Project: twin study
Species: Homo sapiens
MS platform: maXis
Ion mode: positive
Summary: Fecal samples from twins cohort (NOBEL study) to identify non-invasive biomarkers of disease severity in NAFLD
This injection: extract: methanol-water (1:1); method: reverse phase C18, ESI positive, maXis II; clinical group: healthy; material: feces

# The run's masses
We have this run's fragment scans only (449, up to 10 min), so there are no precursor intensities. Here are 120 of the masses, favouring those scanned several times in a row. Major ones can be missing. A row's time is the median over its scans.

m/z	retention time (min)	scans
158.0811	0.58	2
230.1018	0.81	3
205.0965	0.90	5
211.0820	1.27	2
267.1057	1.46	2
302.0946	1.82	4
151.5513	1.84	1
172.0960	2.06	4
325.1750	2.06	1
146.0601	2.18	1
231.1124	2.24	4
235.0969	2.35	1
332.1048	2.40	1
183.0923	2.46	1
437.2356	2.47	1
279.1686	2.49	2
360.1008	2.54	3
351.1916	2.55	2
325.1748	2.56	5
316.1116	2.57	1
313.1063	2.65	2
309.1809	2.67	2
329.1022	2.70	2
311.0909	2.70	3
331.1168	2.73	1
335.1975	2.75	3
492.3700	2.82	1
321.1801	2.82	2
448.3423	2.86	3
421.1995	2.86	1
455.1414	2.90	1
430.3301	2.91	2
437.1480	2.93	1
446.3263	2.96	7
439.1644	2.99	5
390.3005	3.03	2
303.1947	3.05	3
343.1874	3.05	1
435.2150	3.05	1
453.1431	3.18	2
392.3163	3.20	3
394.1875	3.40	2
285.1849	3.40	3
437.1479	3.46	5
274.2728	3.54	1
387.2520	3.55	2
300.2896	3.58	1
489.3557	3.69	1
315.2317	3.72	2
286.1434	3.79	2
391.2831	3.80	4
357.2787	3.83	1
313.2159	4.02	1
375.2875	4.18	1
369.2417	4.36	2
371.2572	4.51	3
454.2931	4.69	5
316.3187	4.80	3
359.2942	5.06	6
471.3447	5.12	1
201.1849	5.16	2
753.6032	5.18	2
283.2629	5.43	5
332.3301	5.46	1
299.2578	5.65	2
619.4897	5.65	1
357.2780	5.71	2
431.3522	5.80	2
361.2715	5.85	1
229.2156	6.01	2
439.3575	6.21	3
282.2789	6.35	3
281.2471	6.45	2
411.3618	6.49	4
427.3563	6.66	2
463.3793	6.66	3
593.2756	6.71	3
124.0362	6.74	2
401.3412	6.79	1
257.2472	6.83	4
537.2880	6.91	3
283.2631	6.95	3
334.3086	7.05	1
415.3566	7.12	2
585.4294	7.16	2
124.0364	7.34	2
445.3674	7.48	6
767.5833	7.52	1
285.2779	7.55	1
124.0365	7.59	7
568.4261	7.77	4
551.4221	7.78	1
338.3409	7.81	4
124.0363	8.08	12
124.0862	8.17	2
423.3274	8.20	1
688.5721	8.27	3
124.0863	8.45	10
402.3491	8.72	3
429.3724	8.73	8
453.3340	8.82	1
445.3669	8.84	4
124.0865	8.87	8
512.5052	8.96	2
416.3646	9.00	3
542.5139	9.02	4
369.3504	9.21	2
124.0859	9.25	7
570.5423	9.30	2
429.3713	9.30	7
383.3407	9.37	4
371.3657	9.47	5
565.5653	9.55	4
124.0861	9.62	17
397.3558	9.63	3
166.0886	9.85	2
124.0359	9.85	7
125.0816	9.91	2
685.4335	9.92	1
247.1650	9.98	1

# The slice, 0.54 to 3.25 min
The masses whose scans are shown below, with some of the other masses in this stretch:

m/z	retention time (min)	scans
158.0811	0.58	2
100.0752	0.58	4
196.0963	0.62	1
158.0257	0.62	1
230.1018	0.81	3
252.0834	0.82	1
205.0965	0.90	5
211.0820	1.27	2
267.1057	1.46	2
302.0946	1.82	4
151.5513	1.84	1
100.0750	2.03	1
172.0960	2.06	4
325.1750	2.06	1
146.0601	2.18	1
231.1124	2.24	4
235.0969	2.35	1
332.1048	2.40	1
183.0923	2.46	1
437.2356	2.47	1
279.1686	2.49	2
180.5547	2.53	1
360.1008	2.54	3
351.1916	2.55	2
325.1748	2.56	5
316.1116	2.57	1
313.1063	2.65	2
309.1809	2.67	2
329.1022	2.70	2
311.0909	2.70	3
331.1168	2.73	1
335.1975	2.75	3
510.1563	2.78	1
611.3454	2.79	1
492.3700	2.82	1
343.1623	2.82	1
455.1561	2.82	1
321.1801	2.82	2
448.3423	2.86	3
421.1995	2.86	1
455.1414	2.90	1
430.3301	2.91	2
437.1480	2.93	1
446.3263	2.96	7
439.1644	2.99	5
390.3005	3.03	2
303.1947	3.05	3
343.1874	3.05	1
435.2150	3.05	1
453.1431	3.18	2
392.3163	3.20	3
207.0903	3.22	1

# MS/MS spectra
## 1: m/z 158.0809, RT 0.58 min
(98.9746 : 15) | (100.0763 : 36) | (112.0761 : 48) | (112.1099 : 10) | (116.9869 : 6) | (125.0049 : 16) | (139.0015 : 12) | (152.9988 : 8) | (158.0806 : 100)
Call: Ion C7H12NO3+, likely [M+H]+ of C7H11NO3; structure open.
Peak assignments:
  m/z 158.0806 C7H12NO3+ precursor
  m/z 112.0761 C6H10NO+ loss of CH2O2
  m/z 100.0763 C5H10NO+ loss of C2H2O2
Possible structures for C7H13NO4 [M+H-H2O]+ (probability):
  16% 2-aminoheptanedioic acid, NC(CCCCC(=O)O)C(=O)O
  84% something else

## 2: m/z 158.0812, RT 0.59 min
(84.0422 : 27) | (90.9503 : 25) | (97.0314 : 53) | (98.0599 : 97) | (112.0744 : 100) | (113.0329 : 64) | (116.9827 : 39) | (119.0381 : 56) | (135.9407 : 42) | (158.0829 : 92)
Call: Ion C7H12NO3+, likely [M+H]+ of C7H11NO3; structure open.

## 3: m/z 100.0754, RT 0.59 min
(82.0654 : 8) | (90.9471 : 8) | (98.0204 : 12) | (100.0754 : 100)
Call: Ion formula C5H10NO+; adduct and structure open.

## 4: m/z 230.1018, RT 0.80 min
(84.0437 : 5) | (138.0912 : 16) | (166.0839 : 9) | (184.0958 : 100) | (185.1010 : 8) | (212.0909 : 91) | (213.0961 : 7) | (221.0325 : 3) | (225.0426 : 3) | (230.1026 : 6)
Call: Ion C10H16NO5+, likely [M+H]+ of C10H15NO5; structure open. Class: Carboxylic acids and derivatives.
Peak assignments:
  m/z 230.1026 C10H16NO5+ precursor
  m/z 212.0909 C10H14NO4+ loss of H2O
  m/z 184.0958 C9H14NO3+ loss of CH2O2
  m/z 138.0912 C8H12NO+ loss of C2H4O4
  m/z 84.0437 C4H6NO+
Possible structures for C10H15NO5 [M+H]+ (probability):
  44% 2-(2-oxopiperidin-1-yl)pentanedioic acid, O=C(O)CCC(C(=O)O)N1CCCCC1=O
  8% CC(C)C(C(=O)O)N1C(=O)CCC1C(=O)O (in silico)
  48% something else

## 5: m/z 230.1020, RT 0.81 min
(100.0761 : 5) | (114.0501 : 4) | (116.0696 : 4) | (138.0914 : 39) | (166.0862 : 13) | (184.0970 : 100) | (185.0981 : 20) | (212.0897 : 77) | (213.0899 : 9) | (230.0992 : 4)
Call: Ion C10H16NO5+, likely [M+H]+ of C10H15NO5; structure open. Class: Carboxylic acids and derivatives.
Peak assignments:
  m/z 230.0992 C10H16NO5+ precursor
  m/z 212.0897 C10H14NO4+ loss of H2O
  m/z 184.0970 C9H14NO3+ loss of CH2O2
  m/z 166.0862 C9H12NO2+ loss of CH2O2 + H2O
  m/z 138.0914 C8H12NO+ loss of C2H4O4
  m/z 100.0761 C5H10NO+

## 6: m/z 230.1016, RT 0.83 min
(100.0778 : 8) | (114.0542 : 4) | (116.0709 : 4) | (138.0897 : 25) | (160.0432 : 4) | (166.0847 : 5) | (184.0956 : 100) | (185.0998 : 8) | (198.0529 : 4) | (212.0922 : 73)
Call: Ion C10H16NO5+, likely [M+H]+ of C10H15NO5; structure open. Class: Carboxylic acids and derivatives.
Peak assignments:
  m/z 212.0922 C10H14NO4+ loss of H2O
  m/z 184.0956 C9H14NO3+ loss of CH2O2
  m/z 166.0847 C9H12NO2+ loss of CH2O2 + H2O
  m/z 114.0542 C5H8NO2+
Possible structures for C10H15NO5 [M+H]+ (probability):
  44% 2-(2-oxopiperidin-1-yl)pentanedioic acid, O=C(O)CCC(C(=O)O)N1CCCCC1=O
  8% CC(C)C(C(=O)O)N1C(=O)CCC1C(=O)O (in silico)
  48% something else

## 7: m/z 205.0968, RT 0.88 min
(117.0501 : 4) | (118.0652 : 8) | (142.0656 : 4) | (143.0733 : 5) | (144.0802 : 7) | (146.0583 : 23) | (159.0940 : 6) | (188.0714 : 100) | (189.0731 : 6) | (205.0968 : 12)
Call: Ion formula C11H13N2O2+; adduct and structure open. A better scan would help confirm this.

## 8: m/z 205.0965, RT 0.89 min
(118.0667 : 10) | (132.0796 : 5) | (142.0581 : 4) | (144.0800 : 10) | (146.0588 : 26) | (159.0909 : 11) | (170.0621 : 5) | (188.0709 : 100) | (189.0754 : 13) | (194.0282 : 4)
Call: [M+H]+ of C11H12N2O2, probably Tryptophan, NC(Cc1c[nH]c2ccccc12)C(=O)O. Class: Indoles and derivatives. A better scan would help confirm this.
Peak assignments:
  m/z 188.0709 C11H10NO2+ loss of NH3
  m/z 159.0909 C10H11N2+ tryptophan immonium
  m/z 146.0588 C9H8NO+ loss of C2H5NO
  m/z 144.0800 C10H10N+ loss of CH3NO2
  m/z 132.0796 C9H10N+ loss of C2H3NO2
Possible structures for C11H12N2O2 [M+H]+ (probability):
  87% Tryptophan, NC(Cc1c[nH]c2ccccc12)C(=O)O
  13% something else

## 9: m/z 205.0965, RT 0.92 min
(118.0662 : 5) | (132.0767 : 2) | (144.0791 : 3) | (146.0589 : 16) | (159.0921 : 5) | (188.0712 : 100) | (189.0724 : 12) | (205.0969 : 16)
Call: Putatively Tryptophan (C11H12N2O2, [M+H]+): NC(Cc1c[nH]c2ccccc12)C(=O)O The isomer O=C(O)CNCc1c[nH]c2ccccc12 fits about as well. Class: Organoheterocyclic compounds > Indoles and derivatives.
Peak assignments:
  m/z 205.0969 C11H13N2O2+ precursor
  m/z 159.0921 C10H11N2+ loss of CH2O2
  m/z 146.0589 C9H8NO+ loss of C2H5NO

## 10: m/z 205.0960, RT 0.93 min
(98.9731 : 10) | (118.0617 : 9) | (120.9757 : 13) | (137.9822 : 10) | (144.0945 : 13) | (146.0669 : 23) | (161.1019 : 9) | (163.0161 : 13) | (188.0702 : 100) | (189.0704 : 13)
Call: Tentatively Tryptophan, NC(Cc1c[nH]c2ccccc12)C(=O)O (C11H12N2O2, [M+H]+). Class: Indoles and derivatives.
Peak assignments:
  m/z 188.0702 C11H10NO2+ loss of NH3
Possible structures for C11H12N2O2 [M+H]+ (probability):
  69% Tryptophan, NC(Cc1c[nH]c2ccccc12)C(=O)O
  31% something else

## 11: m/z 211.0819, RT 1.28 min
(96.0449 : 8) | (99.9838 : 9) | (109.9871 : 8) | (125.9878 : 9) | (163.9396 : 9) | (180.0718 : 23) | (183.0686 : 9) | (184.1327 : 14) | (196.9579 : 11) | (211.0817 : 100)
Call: Ion formula probably C8H11N4O3+. A better scan would help confirm this.

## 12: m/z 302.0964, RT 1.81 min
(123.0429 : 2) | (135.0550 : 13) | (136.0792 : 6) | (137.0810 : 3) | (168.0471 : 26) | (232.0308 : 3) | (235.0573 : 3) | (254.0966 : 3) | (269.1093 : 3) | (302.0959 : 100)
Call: Ion formula probably C15H16N3O2S+.
Peak assignments:
  m/z 302.0959 C15H16N3O2S+ precursor
  m/z 232.0308 C11H8N2O2S+•
  m/z 168.0471 C8H10NOS+
  m/z 135.0550 C7H7N2O+
  m/z 123.0429 C7H7O2+
Possible structures for C15H15N3O2S [M+H]+ (probability):
  11% COc1ccnc(CSc2nc3c(O)cccc3[nH]2)c1C (in silico)
  3% Cc1c[nH]c(CSc2nc3ccc(O)cc3[nH]2)c(C)c1=O
  86% something else

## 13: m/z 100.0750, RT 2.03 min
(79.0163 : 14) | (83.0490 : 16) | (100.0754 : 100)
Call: Ion formula C5H10NO+; adduct and structure open.
Peak assignments:
  m/z 100.0754 C5H10NO+ precursor
  m/z 83.0490 C5H7O+ loss of NH3

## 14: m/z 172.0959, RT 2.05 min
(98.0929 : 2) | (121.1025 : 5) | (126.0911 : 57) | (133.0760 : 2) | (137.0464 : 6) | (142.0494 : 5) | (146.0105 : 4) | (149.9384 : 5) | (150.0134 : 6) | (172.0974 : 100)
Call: Ion C8H14NO3+, likely [M+H]+ of C8H13NO3; structure open. Class: Carboxylic acids and derivatives.
Peak assignments:
  m/z 172.0974 C8H14NO3+ precursor
  m/z 142.0494 C6H8NO3+ loss of C2H6
  m/z 126.0911 C7H12NO+ loss of CH2O2
Possible structures for C8H13NO3 [M+H]+ (probability):
  7% Levetiracetam acid, CCC(C(=O)O)N1CCCC1=O
  3% CC1(C)CC(=O)NC(C(=O)O)C1 (in silico)
  90% something else

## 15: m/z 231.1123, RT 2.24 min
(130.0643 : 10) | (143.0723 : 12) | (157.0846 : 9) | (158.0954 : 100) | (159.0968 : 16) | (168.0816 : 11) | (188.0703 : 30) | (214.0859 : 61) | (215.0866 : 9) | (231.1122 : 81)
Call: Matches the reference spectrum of Tetrahydroharman-3-carboxylic acid. Formula C13H14N2O2, ion [M+H]+, structure CC1NC(C(=O)O)Cc2c1[nH]c1ccccc21. Class: Alkaloids and derivatives / Harmala alkaloids.
Peak assignments:
  m/z 231.1122 C13H15N2O2+ precursor
  m/z 214.0859 C13H12NO2+ loss of NH3
  m/z 188.0703 C11H10NO2+ loss of C2H5N
  m/z 158.0954 C11H12N+ loss of C2H3NO2
  m/z 143.0723 C10H9N+•
  m/z 130.0643 C9H8N+ indolylmethyl (quinolinium)

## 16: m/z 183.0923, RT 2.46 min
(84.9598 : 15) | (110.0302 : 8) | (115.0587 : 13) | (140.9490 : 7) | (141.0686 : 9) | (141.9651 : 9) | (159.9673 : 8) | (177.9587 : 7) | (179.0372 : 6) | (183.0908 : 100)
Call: Ion formula C12H11N2+; adduct and structure open. A better scan would help confirm this.

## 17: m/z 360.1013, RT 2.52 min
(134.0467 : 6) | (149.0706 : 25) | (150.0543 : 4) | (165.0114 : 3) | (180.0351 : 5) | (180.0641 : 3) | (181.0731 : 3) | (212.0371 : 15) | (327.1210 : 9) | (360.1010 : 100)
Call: [M+H]+ of C17H17N3O4S. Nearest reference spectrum Omeprazole sulfide 5-carboxylic acid, COc1ccc2[nH]c(SCc3ncc(C(=O)O)c(OC)c3C)nc2c1; the fit is partial, so an isomer is as likely.
Peak assignments:
  m/z 360.1010 C17H18N3O4S+ precursor
  m/z 327.1210 C17H17N3O4+•
  m/z 212.0371 C9H10NO3S+
  m/z 181.0731 C9H11NO3+•
  m/z 180.0641 C9H10NO3+
  m/z 180.0351 C8H8N2OS+•
  m/z 165.0114 C7H5N2OS+
  m/z 150.0543 C8H8NO2+
  m/z 149.0706 C8H9N2O+
  m/z 134.0467 C7H6N2O+•

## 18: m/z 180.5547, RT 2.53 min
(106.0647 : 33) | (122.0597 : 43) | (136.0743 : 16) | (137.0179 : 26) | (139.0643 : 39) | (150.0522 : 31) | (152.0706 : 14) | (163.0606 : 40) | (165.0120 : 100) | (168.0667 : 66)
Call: Formula: undetermined. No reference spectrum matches.

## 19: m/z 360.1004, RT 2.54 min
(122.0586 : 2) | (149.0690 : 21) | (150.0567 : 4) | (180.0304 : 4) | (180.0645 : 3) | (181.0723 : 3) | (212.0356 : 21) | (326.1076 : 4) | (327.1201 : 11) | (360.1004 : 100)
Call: Omeprazole sulfide 5-carboxylic acid, COc1ccc2nc(SCc3ncc(C(=O)O)c(OC)c3C)[nH]c2c1; C17H17N3O4S, [M+H]+. No standard was run. Class: Benzimidazoles.
Peak assignments:
  m/z 360.1004 C17H18N3O4S+ precursor
  m/z 327.1201 C17H17N3O4+•
  m/z 212.0356 C9H10NO3S+
  m/z 181.0723 C9H11NO3+•
  m/z 180.0645 C9H10NO3+
  m/z 150.0567 C5H12NO2S+
  m/z 122.0586 C7H8NO+
Possible structures for C17H17N3O4S [M+H]+ (probability):
  90% Omeprazole sulfide 5-carboxylic acid, COc1ccc2nc(SCc3ncc(C(=O)O)c(OC)c3C)[nH]c2c1
  10% something else

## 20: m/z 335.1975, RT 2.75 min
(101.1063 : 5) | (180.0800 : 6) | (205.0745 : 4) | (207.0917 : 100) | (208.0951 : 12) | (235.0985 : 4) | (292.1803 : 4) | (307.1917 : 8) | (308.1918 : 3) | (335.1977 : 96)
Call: Ion C19H23N6+, likely [M+H]+ of C19H22N6; structure open. Class: Benzene and substituted derivatives.
Peak assignments:
  m/z 335.1977 C19H23N6+ precursor
  m/z 207.0917 C14H11N2+
  m/z 205.0745 C14H9N2+
  m/z 180.0800 C13H10N+
  m/z 101.1063 C5H13N2+
Possible structures for C19H22N6 [M+H]+ (probability):
  29% CCCCC(N)=NCc1ccc(-c2ccccc2-c2nn[nH]n2)cc1
  17% CN1CCN(Cc2ccc(-c3ccccc3-c3nn[nH]n3)cc2)CC1
  54% something else

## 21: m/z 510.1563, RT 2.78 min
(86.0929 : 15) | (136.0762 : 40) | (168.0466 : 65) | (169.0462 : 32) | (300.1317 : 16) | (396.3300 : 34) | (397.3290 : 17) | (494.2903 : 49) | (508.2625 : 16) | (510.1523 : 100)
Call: By mass alone: 136.0762 C8H10NO+. Often a marker: 136.0762 (tyrosine immonium); isomers are possible. Formula: undetermined. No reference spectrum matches.

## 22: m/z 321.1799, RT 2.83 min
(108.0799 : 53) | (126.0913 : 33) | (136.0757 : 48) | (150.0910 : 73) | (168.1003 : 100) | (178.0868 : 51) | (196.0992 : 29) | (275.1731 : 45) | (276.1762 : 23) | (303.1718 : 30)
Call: Ion C17H25N2O4+, likely [M+H]+ of C17H24N2O4; structure open.
Peak assignments:
  m/z 275.1731 C16H23N2O2+ loss of CH2O2
  m/z 168.1003 C9H14NO2+
  m/z 150.0910 C9H12NO+
  m/z 136.0757 C8H10NO+
  m/z 126.0913 C7H12NO+
  m/z 108.0799 C7H10N+

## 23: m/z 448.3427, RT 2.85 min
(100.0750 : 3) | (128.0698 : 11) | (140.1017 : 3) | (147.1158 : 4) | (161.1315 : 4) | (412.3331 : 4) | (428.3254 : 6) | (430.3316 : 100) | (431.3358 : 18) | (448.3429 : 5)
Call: Ion formula C27H46NO4+; adduct and structure open. Class: Steroids and steroid derivatives.
Peak assignments:
  m/z 448.3429 C27H46NO4+ precursor
  m/z 430.3316 C27H44NO3+ loss of H2O
  m/z 128.0698 C6H10NO2+

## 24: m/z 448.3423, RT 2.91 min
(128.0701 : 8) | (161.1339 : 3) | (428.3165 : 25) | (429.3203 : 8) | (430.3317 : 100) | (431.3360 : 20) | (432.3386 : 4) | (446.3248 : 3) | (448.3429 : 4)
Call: Ion formula C27H46NO4+; adduct and structure open. Class: Steroids and steroid derivatives.
Peak assignments:
  m/z 448.3429 C27H46NO4+ precursor
  m/z 430.3317 C27H44NO3+ loss of H2O
  m/z 128.0701 C6H10NO2+

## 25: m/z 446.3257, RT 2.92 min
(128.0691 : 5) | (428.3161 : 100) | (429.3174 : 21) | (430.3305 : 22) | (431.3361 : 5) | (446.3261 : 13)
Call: Ion formula C27H44NO4+; adduct and structure open. Class: Steroids and steroid derivatives.
Peak assignments:
  m/z 446.3261 C27H44NO4+ precursor
  m/z 428.3161 C27H42NO3+ loss of H2O
  m/z 128.0691 C6H10NO2+

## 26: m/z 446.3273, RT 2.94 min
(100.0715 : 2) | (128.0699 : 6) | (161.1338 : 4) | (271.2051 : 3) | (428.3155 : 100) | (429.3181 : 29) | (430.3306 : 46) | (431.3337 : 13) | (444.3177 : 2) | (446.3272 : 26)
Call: Ion formula C27H44NO4+; adduct and structure open. Class: Steroids and steroid derivatives.
Peak assignments:
  m/z 446.3272 C27H44NO4+ precursor
  m/z 428.3155 C27H42NO3+ loss of H2O
  m/z 128.0699 C6H10NO2+

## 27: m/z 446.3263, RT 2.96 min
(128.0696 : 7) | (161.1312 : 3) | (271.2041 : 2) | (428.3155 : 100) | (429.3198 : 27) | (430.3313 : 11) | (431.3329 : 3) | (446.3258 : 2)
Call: Ion formula C27H44NO4+; adduct and structure open. Class: Steroids and steroid derivatives.
Peak assignments:
  m/z 446.3258 C27H44NO4+ precursor
  m/z 428.3155 C27H42NO3+ loss of H2O
  m/z 128.0696 C6H10NO2+

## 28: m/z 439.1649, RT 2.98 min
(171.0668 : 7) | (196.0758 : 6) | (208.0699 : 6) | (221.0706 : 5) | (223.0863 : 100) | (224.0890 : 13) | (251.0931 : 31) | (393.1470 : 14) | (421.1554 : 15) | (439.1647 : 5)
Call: Ion C22H24ClN6O2+, likely [M+H]+ of C22H23ClN6O2; structure open.
Peak assignments:
  m/z 439.1647 C22H24ClN6O2+ precursor
  m/z 196.0758 C13H10NO+

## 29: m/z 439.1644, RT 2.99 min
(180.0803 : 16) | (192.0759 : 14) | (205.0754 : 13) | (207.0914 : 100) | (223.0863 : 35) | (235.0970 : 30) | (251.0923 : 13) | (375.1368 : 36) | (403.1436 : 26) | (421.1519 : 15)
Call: Ion C22H24ClN6O2+, likely [M+H]+ of C22H23ClN6O2; structure open. Class: Azoles.
Peak assignments:
  m/z 421.1519 C22H22ClN6O+ loss of H2O
  m/z 403.1436 C22H20ClN6+ loss of 2 H2O
  m/z 235.0970 C14H11N4+
  m/z 205.0754 C14H9N2+
  m/z 192.0759 C9H10N3O2+
  m/z 180.0803 C13H10N+
Possible structures for C22H23ClN6O2 [M+H]+ (probability):
  19% CC(O)CCc1nc(Cl)c(CO)n1Cc1ccc(-c2ccccc2-c2nn[nH]n2)cc1
  15% CCCC(O)c1nc(Cl)c(CO)n1Cc1ccc(-c2ccccc2-c2nn[nH]n2)cc1
  66% something else

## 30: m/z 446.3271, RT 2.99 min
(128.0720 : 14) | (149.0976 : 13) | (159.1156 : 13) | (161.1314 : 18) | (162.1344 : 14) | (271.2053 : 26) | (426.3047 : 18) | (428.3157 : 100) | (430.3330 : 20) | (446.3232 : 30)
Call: Ion formula C27H44NO4+; adduct and structure open.
Peak assignments:
  m/z 446.3232 C27H44NO4+ precursor
  m/z 428.3157 C27H42NO3+ loss of H2O
  m/z 271.2053 C19H27O+
  m/z 161.1314 C12H17+
  m/z 159.1156 C12H15+

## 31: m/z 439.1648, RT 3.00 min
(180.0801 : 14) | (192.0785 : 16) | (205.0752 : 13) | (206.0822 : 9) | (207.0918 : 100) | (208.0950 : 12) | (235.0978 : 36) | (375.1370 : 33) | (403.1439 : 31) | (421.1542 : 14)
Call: Ion C22H24ClN6O2+, likely [M+H]+ of C22H23ClN6O2; structure open. Class: Azoles.
Peak assignments:
  m/z 421.1542 C22H22ClN6O+ loss of H2O
  m/z 403.1439 C22H20ClN6+ loss of 2 H2O
  m/z 205.0752 C14H9N2+
  m/z 192.0785 C8H15ClNO2+
  m/z 180.0801 C13H10N+
Possible structures for C22H23ClN6O2 [M+H]+ (probability):
  19% CC(O)CCc1nc(Cl)c(CO)n1Cc1ccc(-c2ccccc2-c2nn[nH]n2)cc1
  15% CCCC(O)c1nc(Cl)c(CO)n1Cc1ccc(-c2ccccc2-c2nn[nH]n2)cc1
  66% something else

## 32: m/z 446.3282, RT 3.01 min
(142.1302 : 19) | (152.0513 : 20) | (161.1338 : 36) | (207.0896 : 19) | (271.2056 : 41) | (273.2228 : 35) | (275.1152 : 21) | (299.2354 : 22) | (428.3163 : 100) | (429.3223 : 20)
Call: Ion formula C27H44NO4+; adduct and structure open. A better scan would help confirm this.

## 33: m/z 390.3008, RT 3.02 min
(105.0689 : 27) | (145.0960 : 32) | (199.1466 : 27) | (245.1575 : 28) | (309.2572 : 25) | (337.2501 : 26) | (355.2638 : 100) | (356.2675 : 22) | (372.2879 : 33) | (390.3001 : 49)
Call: Ion formula probably C24H40NO3+.
Peak assignments:
  m/z 390.3001 C24H40NO3+ precursor
  m/z 372.2879 C24H38NO2+ loss of H2O
  m/z 355.2638 C24H35O2+ loss of H2O + NH3
  m/z 337.2501 C24H33O+ loss of 2 H2O + NH3
  m/z 309.2572 C23H33+
  m/z 199.1466 C15H19+
  m/z 105.0689 C8H9+

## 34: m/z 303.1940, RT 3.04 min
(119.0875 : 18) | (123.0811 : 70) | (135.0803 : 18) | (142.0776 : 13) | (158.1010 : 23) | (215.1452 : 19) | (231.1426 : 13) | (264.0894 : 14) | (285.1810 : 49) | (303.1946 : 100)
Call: Ion formula probably C19H27O3+.

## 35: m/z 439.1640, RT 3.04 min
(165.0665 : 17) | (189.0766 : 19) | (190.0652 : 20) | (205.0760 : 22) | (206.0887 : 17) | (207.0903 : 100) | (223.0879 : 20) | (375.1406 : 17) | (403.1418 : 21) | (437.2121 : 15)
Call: Ion C22H24ClN6O2+, likely [M+H]+ of C22H23ClN6O2; structure open.
Peak assignments:
  m/z 403.1418 C22H20ClN6+ loss of 2 H2O
  m/z 223.0879 C13H16ClO+
  m/z 207.0903 C14H11N2+
  m/z 190.0652 C14H8N+
  m/z 189.0766 C9H9N4O+
  m/z 165.0665 C7H14ClO2+

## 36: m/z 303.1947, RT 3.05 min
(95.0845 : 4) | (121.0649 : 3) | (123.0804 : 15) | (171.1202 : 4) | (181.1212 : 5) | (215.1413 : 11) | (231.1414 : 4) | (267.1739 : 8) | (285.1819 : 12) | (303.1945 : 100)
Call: Ion C19H27O3+, likely [M+H]+ of C19H26O3; structure open.
Peak assignments:
  m/z 303.1945 C19H27O3+ precursor
  m/z 267.1739 C19H23O+ loss of 2 H2O
  m/z 215.1413 C15H19O+ loss of C4H8O2
  m/z 181.1212 C11H17O2+
  m/z 123.0804 C8H11O+
  m/z 121.0649 C8H9O+
  m/z 95.0845 C7H11+
Possible structures for C19H26O3 [M+H]+ (probability):
  8% 9alpha-hydroxy-androst-4-ene-3,17-dione, CC12CCC3(O)C(CCC4=CC(=O)CCC43C)C1CCC2=O
  7% CC1C2=CC(=O)CCC(C)(O2)C2CCC3(C)C(=O)CCC3C12
  85% something else

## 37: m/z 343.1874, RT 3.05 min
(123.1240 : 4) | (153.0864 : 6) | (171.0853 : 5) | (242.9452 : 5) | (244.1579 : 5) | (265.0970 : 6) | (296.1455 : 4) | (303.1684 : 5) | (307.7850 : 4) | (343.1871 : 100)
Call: Ion formula probably C19H28NaO4+. Another ion of the same compound would help confirm this.

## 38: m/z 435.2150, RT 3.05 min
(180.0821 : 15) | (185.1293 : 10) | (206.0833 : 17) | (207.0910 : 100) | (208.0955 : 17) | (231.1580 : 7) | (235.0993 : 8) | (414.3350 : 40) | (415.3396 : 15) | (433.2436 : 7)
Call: Ion formula probably C23H27N6O3+.
Peak assignments:
  m/z 207.0910 C14H11N2+
  m/z 206.0833 C14H10N2+•

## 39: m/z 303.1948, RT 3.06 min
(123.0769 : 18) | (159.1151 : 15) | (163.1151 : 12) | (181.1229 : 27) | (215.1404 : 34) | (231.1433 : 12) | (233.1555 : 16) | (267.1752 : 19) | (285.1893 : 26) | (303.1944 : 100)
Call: Ion formula C19H27O3+; adduct and structure open. A better scan would help confirm this.

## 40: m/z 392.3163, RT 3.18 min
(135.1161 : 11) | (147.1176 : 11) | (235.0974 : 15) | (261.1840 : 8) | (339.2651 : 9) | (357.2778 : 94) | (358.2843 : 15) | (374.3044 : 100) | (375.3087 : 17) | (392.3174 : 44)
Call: Tentatively CC(CCC(=O)O)C1CCC2C3C(O)CC4CC(N)CCC4(C)C3CCC12C or a related isomer (C24H41NO3, [M+H]+). Class: Steroids and steroid derivatives.
Peak assignments:
  m/z 392.3174 C24H42NO3+ precursor
  m/z 374.3044 C24H40NO2+ loss of H2O
  m/z 358.2843 C24H38O2+•
  m/z 357.2778 C24H37O2+ loss of H2O + NH3
  m/z 339.2651 C24H35O+ loss of 2 H2O + NH3
  m/z 261.1840 C17H25O2+
  m/z 135.1161 C10H15+
Possible structures for C24H41NO3 [M+H]+ (probability):
  11% CC(CCC(=O)O)C1CCC2C3C(O)CC4CC(N)CCC4(C)C3CCC12C
  8% CC(CCC(=O)O)C1CCC2C3CCC4CC(N)CCC4(C)C3CC(O)C12C
  81% something else

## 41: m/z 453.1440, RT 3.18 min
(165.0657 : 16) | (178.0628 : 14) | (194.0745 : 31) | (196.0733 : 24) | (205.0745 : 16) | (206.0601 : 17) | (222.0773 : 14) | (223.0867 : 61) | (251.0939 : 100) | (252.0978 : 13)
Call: Ion C22H22ClN6O3+, likely [M+H]+ of C22H21ClN6O3; structure open. Class: Benzene and substituted derivatives.
Peak assignments:
  m/z 251.0939 C13H16ClN2O+
  m/z 206.0601 C14H8NO+
  m/z 205.0745 C14H9N2+
  m/z 178.0628 C7H13ClNO2+
  m/z 165.0657 C8H9N2O2+
Possible structures for C22H21ClN6O3 [M+H]+ (probability):
  9% CCCCc1nc(Cl)c(C(=O)O)n1Cc1ccc(-c2ccccc2-c2nn[nH]n2)c(O)c1 (in silico)
  8% CCCCc1nc(Cl)c(C(=O)O)n1Cc1ccc(-c2ccc(O)cc2-c2nn[nH]n2)cc1
  4% CCCCc1nc(Cl)c(C(=O)O)n1Cc1ccc(-c2cc(O)ccc2-c2nn[nH]n2)cc1 (in silico)
  79% something else

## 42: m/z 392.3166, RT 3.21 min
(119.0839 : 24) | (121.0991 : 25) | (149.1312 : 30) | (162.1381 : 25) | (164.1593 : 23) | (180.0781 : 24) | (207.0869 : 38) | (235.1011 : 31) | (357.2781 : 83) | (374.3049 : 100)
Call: Ion formula probably C24H42NO3+. A better scan would help confirm this.

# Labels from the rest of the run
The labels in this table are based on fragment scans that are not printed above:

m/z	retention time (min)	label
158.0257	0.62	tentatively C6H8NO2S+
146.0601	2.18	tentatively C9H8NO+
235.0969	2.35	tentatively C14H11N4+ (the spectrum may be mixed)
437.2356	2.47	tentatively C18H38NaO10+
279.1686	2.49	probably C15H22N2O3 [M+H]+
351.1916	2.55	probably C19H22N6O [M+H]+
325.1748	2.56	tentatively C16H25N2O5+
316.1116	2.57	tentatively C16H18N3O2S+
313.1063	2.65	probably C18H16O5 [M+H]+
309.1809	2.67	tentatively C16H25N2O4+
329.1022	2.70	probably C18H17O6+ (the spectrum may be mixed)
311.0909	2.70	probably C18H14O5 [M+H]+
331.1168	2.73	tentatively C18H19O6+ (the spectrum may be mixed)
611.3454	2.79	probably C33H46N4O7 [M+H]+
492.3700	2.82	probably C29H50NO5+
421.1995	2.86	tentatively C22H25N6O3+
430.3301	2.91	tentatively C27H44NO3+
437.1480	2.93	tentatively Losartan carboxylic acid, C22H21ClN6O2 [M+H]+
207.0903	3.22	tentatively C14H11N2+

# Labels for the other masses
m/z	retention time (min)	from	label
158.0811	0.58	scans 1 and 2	probably C7H11NO3 [M+H]+
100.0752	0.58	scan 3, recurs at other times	probably C5H10NO+ (perhaps background, or a peak's tail)
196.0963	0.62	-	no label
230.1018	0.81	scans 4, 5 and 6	probably C10H15NO5 [M+H]+
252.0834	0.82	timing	probably [M+Na]+ of the molecule that gives 230.1018 (C10H15NO5)
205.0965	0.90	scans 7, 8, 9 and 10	likely Tryptophan, C11H12N2O2 [M+H]+
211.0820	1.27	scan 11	tentatively C8H11N4O3+
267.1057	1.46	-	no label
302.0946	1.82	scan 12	tentatively C15H16N3O2S+
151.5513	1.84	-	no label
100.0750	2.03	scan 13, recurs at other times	C5H10NO+ (perhaps background, or a peak's tail)
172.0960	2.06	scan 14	probably C8H13NO3 [M+H]+
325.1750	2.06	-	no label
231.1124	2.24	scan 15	putatively Tetrahydroharman-3-carboxylic acid, C13H14N2O2 [M+H]+
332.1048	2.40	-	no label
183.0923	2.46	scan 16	probably C12H11N2+
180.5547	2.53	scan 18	no label
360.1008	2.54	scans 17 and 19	Omeprazole sulfide 5-carboxylic acid, C17H17N3O4S [M+H]+
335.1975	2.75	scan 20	probably C19H22N6 [M+H]+
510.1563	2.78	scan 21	no label
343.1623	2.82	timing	probably [M+Na]+ of the molecule that gives 321.1801 (C17H24N2O4)
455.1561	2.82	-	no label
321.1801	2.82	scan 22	probably C17H24N2O4 [M+H]+
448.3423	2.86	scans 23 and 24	C27H46NO4+
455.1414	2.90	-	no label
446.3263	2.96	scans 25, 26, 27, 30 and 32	C27H44NO4+
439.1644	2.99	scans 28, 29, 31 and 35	probably C22H23ClN6O2 [M+H]+
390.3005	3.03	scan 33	tentatively C24H40NO3+
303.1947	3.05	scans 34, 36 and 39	probably C19H26O3 [M+H]+
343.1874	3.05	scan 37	tentatively C19H28NaO4+
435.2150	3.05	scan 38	tentatively C23H27N6O3+
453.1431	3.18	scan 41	probably C22H21ClN6O3 [M+H]+
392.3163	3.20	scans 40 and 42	tentatively CC(CCC(=O)O)C1CCC2C3C(O)CC4CC(N)CCC4(C)C3CCC12C or an isomer, C24H41NO3 [M+H]+

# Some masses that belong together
- At 0.81 min, 2 masses probably come from one molecule, C10H15NO5: 230.1018 [M+H]+ and 252.0834 [M+Na]+.
- At 2.82 min, 2 masses probably come from one molecule, C17H24N2O4: 321.1801 [M+H]+ and 343.1623 [M+Na]+.